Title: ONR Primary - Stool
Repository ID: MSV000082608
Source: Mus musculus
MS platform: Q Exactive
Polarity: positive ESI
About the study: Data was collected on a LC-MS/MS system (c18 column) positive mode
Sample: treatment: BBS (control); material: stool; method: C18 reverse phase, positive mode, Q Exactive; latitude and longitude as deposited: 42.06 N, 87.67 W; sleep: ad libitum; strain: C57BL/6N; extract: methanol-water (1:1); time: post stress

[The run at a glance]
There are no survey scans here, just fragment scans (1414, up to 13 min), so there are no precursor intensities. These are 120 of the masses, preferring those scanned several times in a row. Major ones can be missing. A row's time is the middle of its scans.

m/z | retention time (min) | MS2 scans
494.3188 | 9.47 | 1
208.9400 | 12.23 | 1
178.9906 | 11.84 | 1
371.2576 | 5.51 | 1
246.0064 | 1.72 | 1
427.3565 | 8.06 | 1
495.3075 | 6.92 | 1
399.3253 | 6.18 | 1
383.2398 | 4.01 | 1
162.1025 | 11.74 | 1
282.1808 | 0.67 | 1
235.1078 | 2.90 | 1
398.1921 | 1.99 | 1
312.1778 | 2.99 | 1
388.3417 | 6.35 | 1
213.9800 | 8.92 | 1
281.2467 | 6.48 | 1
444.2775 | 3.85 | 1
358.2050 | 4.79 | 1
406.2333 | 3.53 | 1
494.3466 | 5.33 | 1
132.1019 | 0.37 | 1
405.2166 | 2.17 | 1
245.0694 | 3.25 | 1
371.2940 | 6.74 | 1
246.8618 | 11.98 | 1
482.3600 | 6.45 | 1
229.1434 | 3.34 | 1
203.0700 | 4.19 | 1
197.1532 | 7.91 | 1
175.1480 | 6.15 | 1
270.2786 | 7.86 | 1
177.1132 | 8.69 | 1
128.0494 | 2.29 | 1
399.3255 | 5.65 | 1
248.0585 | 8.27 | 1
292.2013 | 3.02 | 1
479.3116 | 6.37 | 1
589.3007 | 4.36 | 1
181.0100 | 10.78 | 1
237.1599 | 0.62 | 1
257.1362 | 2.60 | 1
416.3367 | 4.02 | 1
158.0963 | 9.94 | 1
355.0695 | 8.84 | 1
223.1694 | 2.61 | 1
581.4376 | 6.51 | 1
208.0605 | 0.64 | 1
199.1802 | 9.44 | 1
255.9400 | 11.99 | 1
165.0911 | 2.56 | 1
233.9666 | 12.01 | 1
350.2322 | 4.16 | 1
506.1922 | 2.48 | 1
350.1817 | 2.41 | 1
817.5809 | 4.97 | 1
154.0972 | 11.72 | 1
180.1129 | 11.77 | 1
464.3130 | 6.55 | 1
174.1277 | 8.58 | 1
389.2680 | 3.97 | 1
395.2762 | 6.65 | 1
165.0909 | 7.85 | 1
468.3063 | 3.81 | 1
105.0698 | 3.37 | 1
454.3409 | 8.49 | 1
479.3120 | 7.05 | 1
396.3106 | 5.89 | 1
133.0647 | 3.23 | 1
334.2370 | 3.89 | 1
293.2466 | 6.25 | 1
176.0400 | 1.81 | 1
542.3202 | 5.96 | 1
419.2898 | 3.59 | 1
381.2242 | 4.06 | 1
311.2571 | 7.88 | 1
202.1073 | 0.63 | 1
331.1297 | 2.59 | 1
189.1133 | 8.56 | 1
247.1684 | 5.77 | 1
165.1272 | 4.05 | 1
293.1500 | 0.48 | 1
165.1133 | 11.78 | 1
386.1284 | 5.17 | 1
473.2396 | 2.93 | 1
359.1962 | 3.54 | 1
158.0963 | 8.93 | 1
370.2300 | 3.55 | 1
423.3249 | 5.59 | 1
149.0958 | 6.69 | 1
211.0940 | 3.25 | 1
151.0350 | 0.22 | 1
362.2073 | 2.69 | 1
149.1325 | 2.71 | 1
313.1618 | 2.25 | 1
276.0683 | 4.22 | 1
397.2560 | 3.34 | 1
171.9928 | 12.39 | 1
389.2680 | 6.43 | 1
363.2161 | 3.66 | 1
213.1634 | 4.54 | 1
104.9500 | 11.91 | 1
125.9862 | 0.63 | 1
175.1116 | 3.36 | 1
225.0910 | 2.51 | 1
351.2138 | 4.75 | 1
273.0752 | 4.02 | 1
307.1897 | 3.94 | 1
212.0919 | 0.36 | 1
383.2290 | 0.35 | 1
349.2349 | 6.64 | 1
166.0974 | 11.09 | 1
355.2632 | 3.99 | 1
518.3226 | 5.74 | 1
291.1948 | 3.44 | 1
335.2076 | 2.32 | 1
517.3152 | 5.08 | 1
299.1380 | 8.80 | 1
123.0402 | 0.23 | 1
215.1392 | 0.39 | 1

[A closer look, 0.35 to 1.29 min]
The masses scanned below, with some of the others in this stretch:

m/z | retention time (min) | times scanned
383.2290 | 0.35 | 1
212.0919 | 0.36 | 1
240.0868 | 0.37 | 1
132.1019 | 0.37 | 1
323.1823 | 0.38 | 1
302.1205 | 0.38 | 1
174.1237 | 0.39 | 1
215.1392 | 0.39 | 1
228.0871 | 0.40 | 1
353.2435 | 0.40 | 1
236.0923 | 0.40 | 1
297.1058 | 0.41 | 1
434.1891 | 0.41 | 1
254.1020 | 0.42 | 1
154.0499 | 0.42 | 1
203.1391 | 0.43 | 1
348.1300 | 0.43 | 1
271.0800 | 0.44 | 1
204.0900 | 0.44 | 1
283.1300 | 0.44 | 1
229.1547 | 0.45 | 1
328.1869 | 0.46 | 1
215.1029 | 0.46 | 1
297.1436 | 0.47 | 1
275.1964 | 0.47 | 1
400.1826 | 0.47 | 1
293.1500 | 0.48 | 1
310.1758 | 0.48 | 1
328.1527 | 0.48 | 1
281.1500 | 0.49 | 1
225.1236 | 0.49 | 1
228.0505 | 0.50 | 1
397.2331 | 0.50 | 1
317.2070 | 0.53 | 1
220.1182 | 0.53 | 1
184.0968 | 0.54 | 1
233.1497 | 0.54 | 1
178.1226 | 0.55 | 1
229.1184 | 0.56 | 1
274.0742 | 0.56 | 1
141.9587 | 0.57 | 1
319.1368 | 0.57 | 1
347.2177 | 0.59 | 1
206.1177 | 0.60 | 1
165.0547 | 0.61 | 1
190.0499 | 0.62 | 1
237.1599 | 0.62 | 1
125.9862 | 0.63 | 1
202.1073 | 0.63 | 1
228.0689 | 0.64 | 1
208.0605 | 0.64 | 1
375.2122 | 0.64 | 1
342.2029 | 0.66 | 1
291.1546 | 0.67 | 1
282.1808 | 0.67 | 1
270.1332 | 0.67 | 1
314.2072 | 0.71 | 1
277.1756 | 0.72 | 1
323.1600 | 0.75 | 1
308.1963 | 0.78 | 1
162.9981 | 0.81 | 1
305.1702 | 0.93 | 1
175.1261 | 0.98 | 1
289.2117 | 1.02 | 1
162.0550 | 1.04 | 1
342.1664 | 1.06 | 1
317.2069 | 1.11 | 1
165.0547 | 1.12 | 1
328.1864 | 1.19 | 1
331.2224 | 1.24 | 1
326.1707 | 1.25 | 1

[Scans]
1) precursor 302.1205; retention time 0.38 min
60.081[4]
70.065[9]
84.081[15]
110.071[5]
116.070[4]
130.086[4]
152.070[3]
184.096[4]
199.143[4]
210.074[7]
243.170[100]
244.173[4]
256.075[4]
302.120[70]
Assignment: Composition C11H21NNaO7+; not identified further. Another ion of the same compound would help confirm this. Much of the strong signal is not assigned to this ion.

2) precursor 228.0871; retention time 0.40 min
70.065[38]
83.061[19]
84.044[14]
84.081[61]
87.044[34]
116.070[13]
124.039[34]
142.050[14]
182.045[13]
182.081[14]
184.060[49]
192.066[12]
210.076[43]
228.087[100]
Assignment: C10H14NO5+; most likely C10H13NO5 as [M+H]+. No structure assigned. Estimated probability 0.76.
Fragment ions: m/z 228.087 C10H14NO5+ (precursor); m/z 210.076 C10H12NO4+; m/z 192.066 C10H10NO3+; m/z 184.060 C8H10NO4+; m/z 182.081 C9H12NO3+; m/z 182.045 C8H8NO4+; m/z 142.050 C6H8NO3+; m/z 124.039 C6H6NO2+; m/z 116.070 C5H10NO2+; m/z 87.044 C4H7O2+; m/z 84.081 C5H10N+; m/z 84.044 C4H6NO+; m/z 70.065 C4H8N+

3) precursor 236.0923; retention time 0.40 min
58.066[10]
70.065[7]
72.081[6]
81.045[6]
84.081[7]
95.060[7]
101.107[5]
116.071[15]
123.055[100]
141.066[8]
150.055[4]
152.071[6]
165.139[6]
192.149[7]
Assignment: Best ion formula, uncertain: C12H14NO4+. A better scan would help confirm this. Much of the strong signal is not assigned to this ion.

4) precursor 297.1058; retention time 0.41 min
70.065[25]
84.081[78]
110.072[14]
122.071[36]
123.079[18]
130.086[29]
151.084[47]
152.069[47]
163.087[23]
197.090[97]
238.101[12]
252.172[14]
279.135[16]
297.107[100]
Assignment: C11H18N2NaO6+; most likely C11H18N2O6 as [M+Na]+. No structure assigned. Estimated probability 0.85. Class: Carboxylic acids and derivatives.
Possible structures for C11H18N2O6 [M+Na]+ (probability): CC(=O)NCCCC(NC(=O)CCC(=O)O)C(=O)O (in silico): 11%; something else: 89%
Fragment ions: m/z 297.107 C11H18N2NaO6+ (precursor); m/z 197.090 C7H14N2NaO3+; m/z 163.087 C9H11N2O+; m/z 151.084 C6H12N2NaO+; m/z 130.086 C6H12NO2+; m/z 123.079 C8H11O+; m/z 84.081 C5H10N+; m/z 70.065 C4H8N+

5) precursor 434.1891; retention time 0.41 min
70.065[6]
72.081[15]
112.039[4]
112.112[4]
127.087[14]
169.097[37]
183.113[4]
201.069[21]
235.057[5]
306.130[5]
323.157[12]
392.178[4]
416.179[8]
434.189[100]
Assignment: C17H32N5O4S2+; most likely C17H31N5O4S2 as [M+H]+. No structure assigned. Estimated probability 0.87.
Fragment ions: m/z 434.189 C17H32N5O4S2+ (precursor); m/z 416.179 C17H30N5O3S2+; m/z 392.178 C15H30N5O3S2+; m/z 323.157 C12H27N4O2S2+; m/z 306.130 C12H24N3O2S2+; m/z 183.113 C9H15N2O2+; m/z 169.097 C8H13N2O2+; m/z 127.087 C6H11N2O+; m/z 112.112 C7H14N+; m/z 112.039 C5H6NO2+; m/z 72.081 C4H10N+; m/z 70.065 C4H8N+

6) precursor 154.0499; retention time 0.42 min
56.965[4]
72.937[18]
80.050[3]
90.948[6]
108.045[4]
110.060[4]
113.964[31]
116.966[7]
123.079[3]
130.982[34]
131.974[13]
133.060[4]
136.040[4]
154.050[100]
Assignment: C7H8NO3+; most likely C7H7NO3 as [M+H]+. No structure assigned.

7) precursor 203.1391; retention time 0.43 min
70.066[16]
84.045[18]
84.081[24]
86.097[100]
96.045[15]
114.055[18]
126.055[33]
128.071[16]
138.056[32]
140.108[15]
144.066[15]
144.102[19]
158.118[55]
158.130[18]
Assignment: C9H19N2O3+; most likely C9H18N2O3 as [M+H]+. No structure assigned. Estimated probability 0.84.
Fragment ions: m/z 158.118 C8H16NO2+; m/z 144.102 C7H14NO2+; m/z 144.066 C6H10NO3+; m/z 140.108 C8H14NO+; m/z 128.071 C6H10NO2+; m/z 126.055 C6H8NO2+; m/z 114.055 C5H8NO2+; m/z 96.045 C5H6NO+; m/z 86.097 C5H12N+; m/z 84.081 C5H10N+; m/z 84.045 C4H6NO+; m/z 70.066 C4H8N+

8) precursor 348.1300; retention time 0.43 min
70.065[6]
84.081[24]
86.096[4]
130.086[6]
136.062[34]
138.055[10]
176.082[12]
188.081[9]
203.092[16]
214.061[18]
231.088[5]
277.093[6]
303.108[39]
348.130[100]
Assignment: Neutral losses: CH3NO to 303.108. Fragments with one fitting formula: 138.055 C7H8NO2+, 136.062 C5H6N5+, 130.086 C6H12NO2+, 86.096 C5H12N+, 84.081 C5H10N+, 70.065 C4H8N+. Formula candidates: C15H18N5O5+ 0.28. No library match.

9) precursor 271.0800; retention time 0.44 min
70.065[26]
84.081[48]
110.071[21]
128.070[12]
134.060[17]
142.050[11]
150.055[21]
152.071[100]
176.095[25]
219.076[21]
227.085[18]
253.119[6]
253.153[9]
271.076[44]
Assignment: Best ion formula, uncertain: C11H12N4NaO3+. Another ion of the same compound would help confirm this. Estimated probability 0.72.
Fragment ions: m/z 219.076 C11H11N2O3+; m/z 176.095 C10H12N2O+•; m/z 152.071 C8H10NO2+; m/z 150.055 C8H8NO2+; m/z 142.050 C6H8NO3+; m/z 134.060 C8H8NO+; m/z 128.070 C6H10NO2+; m/z 110.071 C5H8N3+; m/z 84.081 C5H10N+; m/z 70.065 C4H8N+

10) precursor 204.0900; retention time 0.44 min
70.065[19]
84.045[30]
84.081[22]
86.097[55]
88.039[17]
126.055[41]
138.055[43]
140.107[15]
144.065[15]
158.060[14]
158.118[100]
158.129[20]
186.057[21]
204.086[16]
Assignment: Fragments with one fitting formula: 140.107 C8H14NO+, 138.055 C7H8NO2+, 86.097 C5H12N+, 84.081 C5H10N+, 84.045 C4H6NO+, 70.065 C4H8N+. No confident formula. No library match.

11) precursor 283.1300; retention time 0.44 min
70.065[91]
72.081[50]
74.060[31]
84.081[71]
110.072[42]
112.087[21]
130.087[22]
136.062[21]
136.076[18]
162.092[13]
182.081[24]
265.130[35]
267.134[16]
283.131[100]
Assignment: Fragments with one fitting formula: 136.076 C8H10NO+, 136.062 C5H6N5+, 130.087 C6H12NO2+, 112.087 C5H10N3+, 84.081 C5H10N+, 74.060 C3H8NO+, 72.081 C4H10N+, 70.065 C4H8N+. Formula candidates: C14H15N6O+ 0.16. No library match.

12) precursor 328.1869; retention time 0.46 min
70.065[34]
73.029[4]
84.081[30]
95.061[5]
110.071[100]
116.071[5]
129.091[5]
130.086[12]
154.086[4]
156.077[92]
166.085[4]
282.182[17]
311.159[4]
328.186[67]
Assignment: Best ion formula, uncertain: C15H26N3O5+. Estimated probability 0.66.
Fragment ions: m/z 328.186 C15H26N3O5+ (precursor); m/z 311.159 C15H23N2O5+; m/z 282.182 C14H24N3O3+; m/z 166.085 C9H12NO2+; m/z 156.077 C6H10N3O2+; m/z 154.086 C8H12NO2+; m/z 130.086 C6H12NO2+; m/z 129.091 C7H13O2+; m/z 116.071 C5H10NO2+; m/z 110.071 C5H8N3+; m/z 95.061 C5H7N2+; m/z 84.081 C5H10N+; m/z 73.029 C3H5O2+; m/z 70.065 C4H8N+

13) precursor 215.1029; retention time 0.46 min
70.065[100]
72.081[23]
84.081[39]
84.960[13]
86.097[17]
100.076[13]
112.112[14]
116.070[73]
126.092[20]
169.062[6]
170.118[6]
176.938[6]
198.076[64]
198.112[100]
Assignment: C9H15N2O4+; most likely C9H14N2O4 as [M+H]+. No structure assigned. Estimated probability 0.91. Class: Carboxylic acids and derivatives.
Possible structures for C9H14N2O4 [M+H]+ (probability): NC(=O)CCC(=O)N1CCCC1C(=O)O (in silico): 16%; something else: 84%
Fragment ions: m/z 198.076 C9H12NO4+; m/z 126.092 C7H12NO+; m/z 116.070 C5H10NO2+; m/z 112.112 C7H14N+; m/z 100.076 C5H10NO+; m/z 86.097 C5H12N+; m/z 84.081 C5H10N+; m/z 72.081 C4H10N+; m/z 70.065 C4H8N+

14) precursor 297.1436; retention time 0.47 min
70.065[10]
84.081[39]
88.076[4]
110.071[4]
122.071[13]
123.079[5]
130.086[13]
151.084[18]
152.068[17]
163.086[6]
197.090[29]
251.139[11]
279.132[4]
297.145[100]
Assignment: Best ion formula, uncertain: C14H21N2O5+. A better scan would help confirm this. Estimated probability 0.73.
Fragment ions: m/z 297.145 C14H21N2O5+ (precursor); m/z 251.139 C13H19N2O3+; m/z 163.086 C9H11N2O+; m/z 130.086 C6H12NO2+; m/z 88.076 C4H10NO+; m/z 84.081 C5H10N+; m/z 70.065 C4H8N+

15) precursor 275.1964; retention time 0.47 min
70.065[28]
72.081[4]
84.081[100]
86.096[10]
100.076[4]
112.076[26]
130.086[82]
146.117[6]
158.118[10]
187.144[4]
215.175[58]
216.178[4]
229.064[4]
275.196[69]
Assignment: C13H27N2O4+; most likely C13H26N2O4 as [M+H]+. No structure assigned. Estimated probability 0.86.
Fragment ions: m/z 275.196 C13H27N2O4+ (precursor); m/z 215.175 C11H23N2O2+; m/z 158.118 C8H16NO2+; m/z 146.117 C7H16NO2+; m/z 130.086 C6H12NO2+; m/z 112.076 C6H10NO+; m/z 86.096 C5H12N+; m/z 84.081 C5H10N+; m/z 72.081 C4H10N+; m/z 70.065 C4H8N+

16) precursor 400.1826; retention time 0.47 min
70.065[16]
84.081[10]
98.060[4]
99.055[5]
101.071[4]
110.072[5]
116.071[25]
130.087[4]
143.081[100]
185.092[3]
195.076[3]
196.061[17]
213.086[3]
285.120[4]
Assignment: Fragments with one fitting formula: 143.081 C6H11N2O2+, 116.071 C5H10NO2+, 84.081 C5H10N+, 70.065 C4H8N+. No confident formula. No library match.

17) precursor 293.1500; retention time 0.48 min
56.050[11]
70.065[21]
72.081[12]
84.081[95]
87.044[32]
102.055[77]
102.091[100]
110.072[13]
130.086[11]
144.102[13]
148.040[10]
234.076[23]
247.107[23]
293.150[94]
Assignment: Composition C15H21N2O4+; not identified further. A better scan would help confirm this. Estimated probability 0.92.
Fragment ions: m/z 293.150 C15H21N2O4+ (precursor); m/z 247.107 C13H15N2O3+; m/z 234.076 C12H12NO4+; m/z 148.040 C8H6NO2+; m/z 144.102 C7H14NO2+; m/z 130.086 C6H12NO2+; m/z 102.091 C5H12NO+; m/z 102.055 C4H8NO2+; m/z 87.044 C4H7O2+; m/z 84.081 C5H10N+; m/z 72.081 C4H10N+; m/z 70.065 C4H8N+; m/z 56.050 C3H6N+

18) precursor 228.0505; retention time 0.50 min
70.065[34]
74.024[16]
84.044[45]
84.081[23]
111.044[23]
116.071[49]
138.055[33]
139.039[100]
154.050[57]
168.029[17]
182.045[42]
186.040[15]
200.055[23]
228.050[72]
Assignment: Best ion formula, uncertain: C9H10NO6+. Estimated probability 0.76.
Fragment ions: m/z 228.050 C9H10NO6+ (precursor); m/z 200.055 C8H10NO5+; m/z 186.040 C7H8NO5+; m/z 182.045 C8H8NO4+; m/z 168.029 C7H6NO4+; m/z 154.050 C7H8NO3+; m/z 139.039 C7H7O3+; m/z 138.055 C7H8NO2+; m/z 111.044 C6H7O2+; m/z 84.044 C4H6NO+; m/z 74.024 C2H4NO2+

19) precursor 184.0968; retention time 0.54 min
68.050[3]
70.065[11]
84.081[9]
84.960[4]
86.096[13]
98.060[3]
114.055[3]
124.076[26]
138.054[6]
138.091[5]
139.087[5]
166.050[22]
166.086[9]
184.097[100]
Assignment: Composition C9H14NO3+; not identified further. Possibly formed in the source. Estimated probability 1.00.
Fragment ions: m/z 184.097 C9H14NO3+ (precursor); m/z 166.086 C9H12NO2+; m/z 138.091 C8H12NO+; m/z 138.054 C7H8NO2+; m/z 124.076 C7H10NO+; m/z 114.055 C5H8NO2+; m/z 98.060 C5H8NO+; m/z 86.096 C5H12N+; m/z 84.081 C5H10N+; m/z 70.065 C4H8N+; m/z 68.050 C4H6N+

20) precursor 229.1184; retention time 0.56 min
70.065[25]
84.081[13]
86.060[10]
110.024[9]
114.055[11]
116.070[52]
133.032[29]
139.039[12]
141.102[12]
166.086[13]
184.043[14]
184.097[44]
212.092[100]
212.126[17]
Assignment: C10H17N2O4+; most likely C10H16N2O4 as [M+H]+. No structure assigned. Estimated probability 0.93.
Possible structures for C10H16N2O4 [M+H]+ (probability): NC(=O)CCCC(=O)N1CCCC1C(=O)O (in silico): 22%; CC(CC(N)=O)C(=O)N1CCCC1C(=O)O: 4%; something else: 74%
Fragment ions: m/z 212.092 C10H14NO4+; m/z 184.097 C9H14NO3+; m/z 166.086 C9H12NO2+; m/z 141.102 C7H13N2O+; m/z 139.039 C7H7O3+; m/z 116.070 C5H10NO2+; m/z 114.055 C5H8NO2+; m/z 110.024 C5H4NO2+; m/z 86.060 C4H8NO+; m/z 84.081 C5H10N+; m/z 70.065 C4H8N+

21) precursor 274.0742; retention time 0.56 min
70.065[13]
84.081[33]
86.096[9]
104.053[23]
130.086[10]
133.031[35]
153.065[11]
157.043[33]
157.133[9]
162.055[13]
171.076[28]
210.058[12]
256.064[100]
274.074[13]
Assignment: C11H16NO5S+; most likely C11H15NO5S as [M+H]+. No structure assigned. Estimated probability 0.94.
Possible structures for C11H15NO5S [M+H]+ (probability): CSCCC(NC(=O)c1ccc(CO)o1)C(=O)O (in silico): 16%; something else: 84%
Fragment ions: m/z 274.074 C11H16NO5S+ (precursor); m/z 256.064 C11H14NO4S+; m/z 210.058 C10H12NO2S+; m/z 162.055 C9H8NO2+; m/z 133.031 C5H9O2S+; m/z 130.086 C6H12NO2+; m/z 104.053 C4H10NS+; m/z 86.096 C5H12N+; m/z 84.081 C5H10N+; m/z 70.065 C4H8N+

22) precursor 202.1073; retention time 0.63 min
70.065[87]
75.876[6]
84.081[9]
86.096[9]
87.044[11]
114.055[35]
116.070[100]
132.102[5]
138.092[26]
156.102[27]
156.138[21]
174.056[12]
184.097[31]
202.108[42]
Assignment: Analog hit: 3-hydroxypentanoyl proline | CCC(O)CC(=O)N1CCCC1C(=O)O | [M+H]+ | delta -14.0157 | -CH2. Ion C9H16NO4+, neutral C9H15NO4. Most simply one CH2 fewer (demethylated form or lower homolog), position undetermined. The formula is firmer than the structure.
Fragment ions: m/z 202.108 C9H16NO4+ (precursor); m/z 184.097 C9H14NO3+; m/z 156.102 C8H14NO2+; m/z 138.092 C8H12NO+; m/z 116.070 C5H10NO2+; m/z 114.055 C5H8NO2+; m/z 87.044 C4H7O2+; m/z 70.065 C4H8N+

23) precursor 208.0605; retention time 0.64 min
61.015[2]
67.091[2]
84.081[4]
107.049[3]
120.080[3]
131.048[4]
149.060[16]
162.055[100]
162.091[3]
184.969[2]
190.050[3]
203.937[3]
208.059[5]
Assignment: C10H10NO4+; most likely C10H9NO4 as [M+H]+. No structure assigned. Estimated probability 0.88.
Fragment ions: m/z 208.059 C10H10NO4+ (precursor); m/z 162.055 C9H8NO2+; m/z 149.060 C9H9O2+; m/z 131.048 C9H7O+

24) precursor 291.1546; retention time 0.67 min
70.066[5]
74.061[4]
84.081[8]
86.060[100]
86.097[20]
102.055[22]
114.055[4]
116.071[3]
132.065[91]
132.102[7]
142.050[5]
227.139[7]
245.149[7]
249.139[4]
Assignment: C12H23N2O6+; most likely C12H22N2O6 as [M+H]+. No structure assigned. Estimated probability 0.99.
Possible structures for C12H22N2O6 [M+H]+ (probability): CCC(C)C(NC(=O)CNC(C(=O)O)C(C)O)C(=O)O (in silico): 7%; CC(C)CC(NC(=O)CNC(C(=O)O)C(C)O)C(=O)O (in silico): 6%; something else: 87%
Fragment ions: m/z 245.149 C11H21N2O4+; m/z 227.139 C11H19N2O3+; m/z 142.050 C6H8NO3+; m/z 132.102 C6H14NO2+; m/z 132.065 C5H10NO3+; m/z 102.055 C4H8NO2+; m/z 86.097 C5H12N+; m/z 86.060 C4H8NO+; m/z 84.081 C5H10N+; m/z 74.061 C3H8NO+; m/z 70.066 C4H8N+

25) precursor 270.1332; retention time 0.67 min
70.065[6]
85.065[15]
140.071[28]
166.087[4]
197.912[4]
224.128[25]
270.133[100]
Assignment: Best ion formula, uncertain: C13H20NO5+. Estimated probability 0.82.
Fragment ions: m/z 270.133 C13H20NO5+ (precursor); m/z 224.128 C12H18NO3+; m/z 166.087 C9H12NO2+; m/z 140.071 C7H10NO2+; m/z 85.065 C5H9O+; m/z 70.065 C4H8N+

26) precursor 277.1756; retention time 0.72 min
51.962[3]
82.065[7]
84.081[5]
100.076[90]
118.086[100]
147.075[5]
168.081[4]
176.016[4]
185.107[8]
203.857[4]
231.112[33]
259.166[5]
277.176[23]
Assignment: C12H25N2O5+; most likely C12H24N2O5 as [M+H]+. No structure assigned. Estimated probability 0.97. Class: Carboxylic acids and derivatives.
Fragment ions: m/z 277.176 C12H25N2O5+ (precursor); m/z 259.166 C12H23N2O4+; m/z 118.086 C5H12NO2+; m/z 100.076 C5H10NO+; m/z 84.081 C5H10N+; m/z 82.065 C5H8N+

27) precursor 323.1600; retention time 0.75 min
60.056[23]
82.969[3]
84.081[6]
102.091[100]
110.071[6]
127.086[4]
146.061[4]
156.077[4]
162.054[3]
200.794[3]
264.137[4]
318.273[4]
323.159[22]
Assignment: Fragments with one fitting formula: 110.071 C5H8N3+, 102.091 C5H12NO+, 84.081 C5H10N+. No confident formula. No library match.

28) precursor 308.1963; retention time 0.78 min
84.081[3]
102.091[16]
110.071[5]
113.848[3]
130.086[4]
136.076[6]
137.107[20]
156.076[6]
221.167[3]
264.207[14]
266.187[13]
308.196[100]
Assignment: Composition C16H26N3O3+; not identified further. Estimated probability 0.99. Class: Carboxylic acids and derivatives.
Fragment ions: m/z 308.196 C16H26N3O3+ (precursor); m/z 266.187 C14H24N3O2+; m/z 264.207 C15H26N3O+; m/z 156.076 C6H10N3O2+; m/z 137.107 C8H13N2+; m/z 136.076 C8H10NO+; m/z 130.086 C6H12NO2+; m/z 110.071 C5H8N3+; m/z 102.091 C5H12NO+; m/z 84.081 C5H10N+

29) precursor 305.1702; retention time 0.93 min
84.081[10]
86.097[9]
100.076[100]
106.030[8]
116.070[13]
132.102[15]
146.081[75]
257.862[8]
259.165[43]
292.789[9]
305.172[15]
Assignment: C13H25N2O6+; most likely C13H24N2O6 as [M+H]+. No structure assigned. Estimated probability 0.98.
Possible structures for C13H24N2O6 [M+H]+ (probability): CCC(C)C(NC(=O)C(NC(C)C(=O)O)C(C)O)C(=O)O (in silico): 5%; CCC(C)C(NC(=O)C(C)NC(C(=O)O)C(C)O)C(=O)O (in silico): 5%; something else: 90%
Fragment ions: m/z 305.172 C13H25N2O6+ (precursor); m/z 259.165 C12H23N2O4+; m/z 146.081 C6H12NO3+; m/z 132.102 C6H14NO2+; m/z 116.070 C5H10NO2+; m/z 106.030 C6H4NO+; m/z 100.076 C5H10NO+; m/z 86.097 C5H12N+; m/z 84.081 C5H10N+

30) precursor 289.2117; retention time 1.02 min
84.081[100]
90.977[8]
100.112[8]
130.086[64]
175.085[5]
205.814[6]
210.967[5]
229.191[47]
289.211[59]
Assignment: C14H29N2O4+; most likely C14H28N2O4 as [M+H]+. No structure assigned. Estimated probability 0.95.
Fragment ions: m/z 289.211 C14H29N2O4+ (precursor); m/z 229.191 C12H25N2O2+; m/z 130.086 C6H12NO2+; m/z 100.112 C6H14N+; m/z 84.081 C5H10N+

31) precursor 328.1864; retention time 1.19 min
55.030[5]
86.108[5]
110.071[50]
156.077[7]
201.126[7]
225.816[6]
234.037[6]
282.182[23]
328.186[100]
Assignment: Best ion formula, uncertain: C15H26N3O5+. Estimated probability 0.66.
Possible structures for C15H25N3O5 [M+H]+ (probability): O=C(CCCCCCC(O)CO)NC(Cc1cnc[nH]1)C(=O)O (in silico): 13%; O=C(CC(O)CCCCCCO)NC(Cc1cnc[nH]1)C(=O)O (in silico): 3%; something else: 84%
Fragment ions: m/z 328.186 C15H26N3O5+ (precursor); m/z 282.182 C14H24N3O3+; m/z 201.126 C14H17O+; m/z 156.077 C6H10N3O2+; m/z 110.071 C5H8N3+; m/z 55.030 C2H3N2+

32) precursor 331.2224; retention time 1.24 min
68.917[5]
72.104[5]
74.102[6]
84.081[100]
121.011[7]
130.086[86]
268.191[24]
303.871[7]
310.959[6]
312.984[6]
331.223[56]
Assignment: C16H31N2O5+; most likely C16H30N2O5 as [M+H]+. No structure assigned. Estimated probability 0.95.
Possible structures for C16H30N2O5 [M+H]+ (probability): NC(CCCCNC(=O)CCCCCCCCC(=O)O)C(=O)O (in silico): 12%; NCCCCC(NC(=O)CCCCCCCCC(=O)O)C(=O)O (in silico): 7%; something else: 81%
Fragment ions: m/z 331.223 C16H31N2O5+ (precursor); m/z 268.191 C15H26NO3+; m/z 130.086 C6H12NO2+; m/z 84.081 C5H10N+

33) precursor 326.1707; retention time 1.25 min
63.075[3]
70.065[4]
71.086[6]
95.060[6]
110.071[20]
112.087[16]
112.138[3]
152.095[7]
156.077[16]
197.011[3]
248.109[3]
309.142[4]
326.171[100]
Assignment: C15H24N3O5+; most likely C15H23N3O5 as [M+H]+. No structure assigned. Estimated probability 0.87.
Possible structures for C15H23N3O5 [M+H]+ (probability): O=C(O)CCCCCCCC(=O)NC(Cc1cnc[nH]1)C(=O)O (in silico): 18%; something else: 82%
Fragment ions: m/z 326.171 C15H24N3O5+ (precursor); m/z 156.077 C6H10N3O2+; m/z 152.095 C8H12N2O+•; m/z 112.087 C5H10N3+; m/z 110.071 C5H8N3+; m/z 95.060 C5H7N2+; m/z 71.086 C5H11+; m/z 70.065 C4H8N+

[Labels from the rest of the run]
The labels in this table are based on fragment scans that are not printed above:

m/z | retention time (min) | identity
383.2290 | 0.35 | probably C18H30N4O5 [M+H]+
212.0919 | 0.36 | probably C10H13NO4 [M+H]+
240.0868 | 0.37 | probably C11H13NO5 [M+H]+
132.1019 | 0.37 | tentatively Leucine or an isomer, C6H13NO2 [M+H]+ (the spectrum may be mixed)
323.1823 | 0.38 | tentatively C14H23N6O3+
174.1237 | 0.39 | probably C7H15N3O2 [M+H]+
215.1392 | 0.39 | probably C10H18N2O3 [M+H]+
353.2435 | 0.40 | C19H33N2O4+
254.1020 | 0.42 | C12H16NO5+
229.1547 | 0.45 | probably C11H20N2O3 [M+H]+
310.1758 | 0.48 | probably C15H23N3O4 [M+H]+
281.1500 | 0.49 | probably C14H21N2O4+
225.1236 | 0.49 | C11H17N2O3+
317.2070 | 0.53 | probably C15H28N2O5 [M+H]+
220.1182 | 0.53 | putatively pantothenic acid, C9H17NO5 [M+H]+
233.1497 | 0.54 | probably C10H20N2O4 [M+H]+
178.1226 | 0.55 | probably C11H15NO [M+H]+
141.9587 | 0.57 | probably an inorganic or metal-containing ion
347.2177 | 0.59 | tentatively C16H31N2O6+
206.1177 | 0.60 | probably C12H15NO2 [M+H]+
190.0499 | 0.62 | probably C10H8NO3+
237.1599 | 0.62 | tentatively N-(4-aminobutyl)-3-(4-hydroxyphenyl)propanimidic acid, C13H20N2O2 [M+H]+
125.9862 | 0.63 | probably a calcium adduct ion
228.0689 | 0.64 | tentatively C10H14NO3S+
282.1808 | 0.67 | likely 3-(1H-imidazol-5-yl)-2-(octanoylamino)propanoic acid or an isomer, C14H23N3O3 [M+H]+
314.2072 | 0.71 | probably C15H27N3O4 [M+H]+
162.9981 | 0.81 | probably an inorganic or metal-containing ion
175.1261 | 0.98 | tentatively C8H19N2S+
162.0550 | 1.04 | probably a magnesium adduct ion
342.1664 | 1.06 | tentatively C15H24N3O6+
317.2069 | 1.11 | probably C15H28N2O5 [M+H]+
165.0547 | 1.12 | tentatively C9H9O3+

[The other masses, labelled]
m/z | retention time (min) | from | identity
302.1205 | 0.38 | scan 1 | probably C11H21NNaO7+ (the spectrum may be mixed)
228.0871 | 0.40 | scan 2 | probably C10H13NO5 [M+H]+
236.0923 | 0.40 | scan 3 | tentatively C12H14NO4+ (the spectrum may be mixed)
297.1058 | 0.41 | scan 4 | probably C11H18N2O6 [M+Na]+
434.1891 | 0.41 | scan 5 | probably C17H31N5O4S2 [M+H]+
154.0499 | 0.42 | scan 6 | probably C7H7NO3 [M+H]+
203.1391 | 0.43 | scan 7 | probably C9H18N2O3 [M+H]+
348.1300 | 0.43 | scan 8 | unlabelled
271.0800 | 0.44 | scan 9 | tentatively C11H12N4NaO3+
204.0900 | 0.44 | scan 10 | unlabelled
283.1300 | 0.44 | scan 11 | unlabelled
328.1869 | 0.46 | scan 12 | tentatively C15H26N3O5+
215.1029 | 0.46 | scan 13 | probably C9H14N2O4 [M+H]+
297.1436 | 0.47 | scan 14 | tentatively C14H21N2O5+
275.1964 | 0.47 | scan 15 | probably C13H26N2O4 [M+H]+
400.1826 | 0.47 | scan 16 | unlabelled
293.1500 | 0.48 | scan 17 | probably C15H21N2O4+
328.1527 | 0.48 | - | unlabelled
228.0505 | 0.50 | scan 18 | tentatively C9H10NO6+
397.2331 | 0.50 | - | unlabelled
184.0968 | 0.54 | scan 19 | C9H14NO3+
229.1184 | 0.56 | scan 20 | probably C10H16N2O4 [M+H]+
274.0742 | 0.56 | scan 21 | probably C11H15NO5S [M+H]+
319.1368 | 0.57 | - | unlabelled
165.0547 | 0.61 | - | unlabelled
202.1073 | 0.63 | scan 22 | probably C9H15NO4 [M+H]+
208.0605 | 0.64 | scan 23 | probably C10H9NO4 [M+H]+
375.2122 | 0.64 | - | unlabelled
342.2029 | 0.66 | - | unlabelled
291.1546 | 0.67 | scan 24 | probably C12H22N2O6 [M+H]+
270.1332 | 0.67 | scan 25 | tentatively C13H20NO5+
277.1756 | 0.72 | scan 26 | probably C12H24N2O5 [M+H]+
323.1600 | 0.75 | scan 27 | unlabelled
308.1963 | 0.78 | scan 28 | C16H26N3O3+
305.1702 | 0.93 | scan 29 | probably C13H24N2O6 [M+H]+
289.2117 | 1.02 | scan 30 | probably C14H28N2O4 [M+H]+
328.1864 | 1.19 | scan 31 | tentatively C15H26N3O5+
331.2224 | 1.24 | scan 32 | probably C16H30N2O5 [M+H]+
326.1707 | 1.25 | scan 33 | probably C15H23N3O5 [M+H]+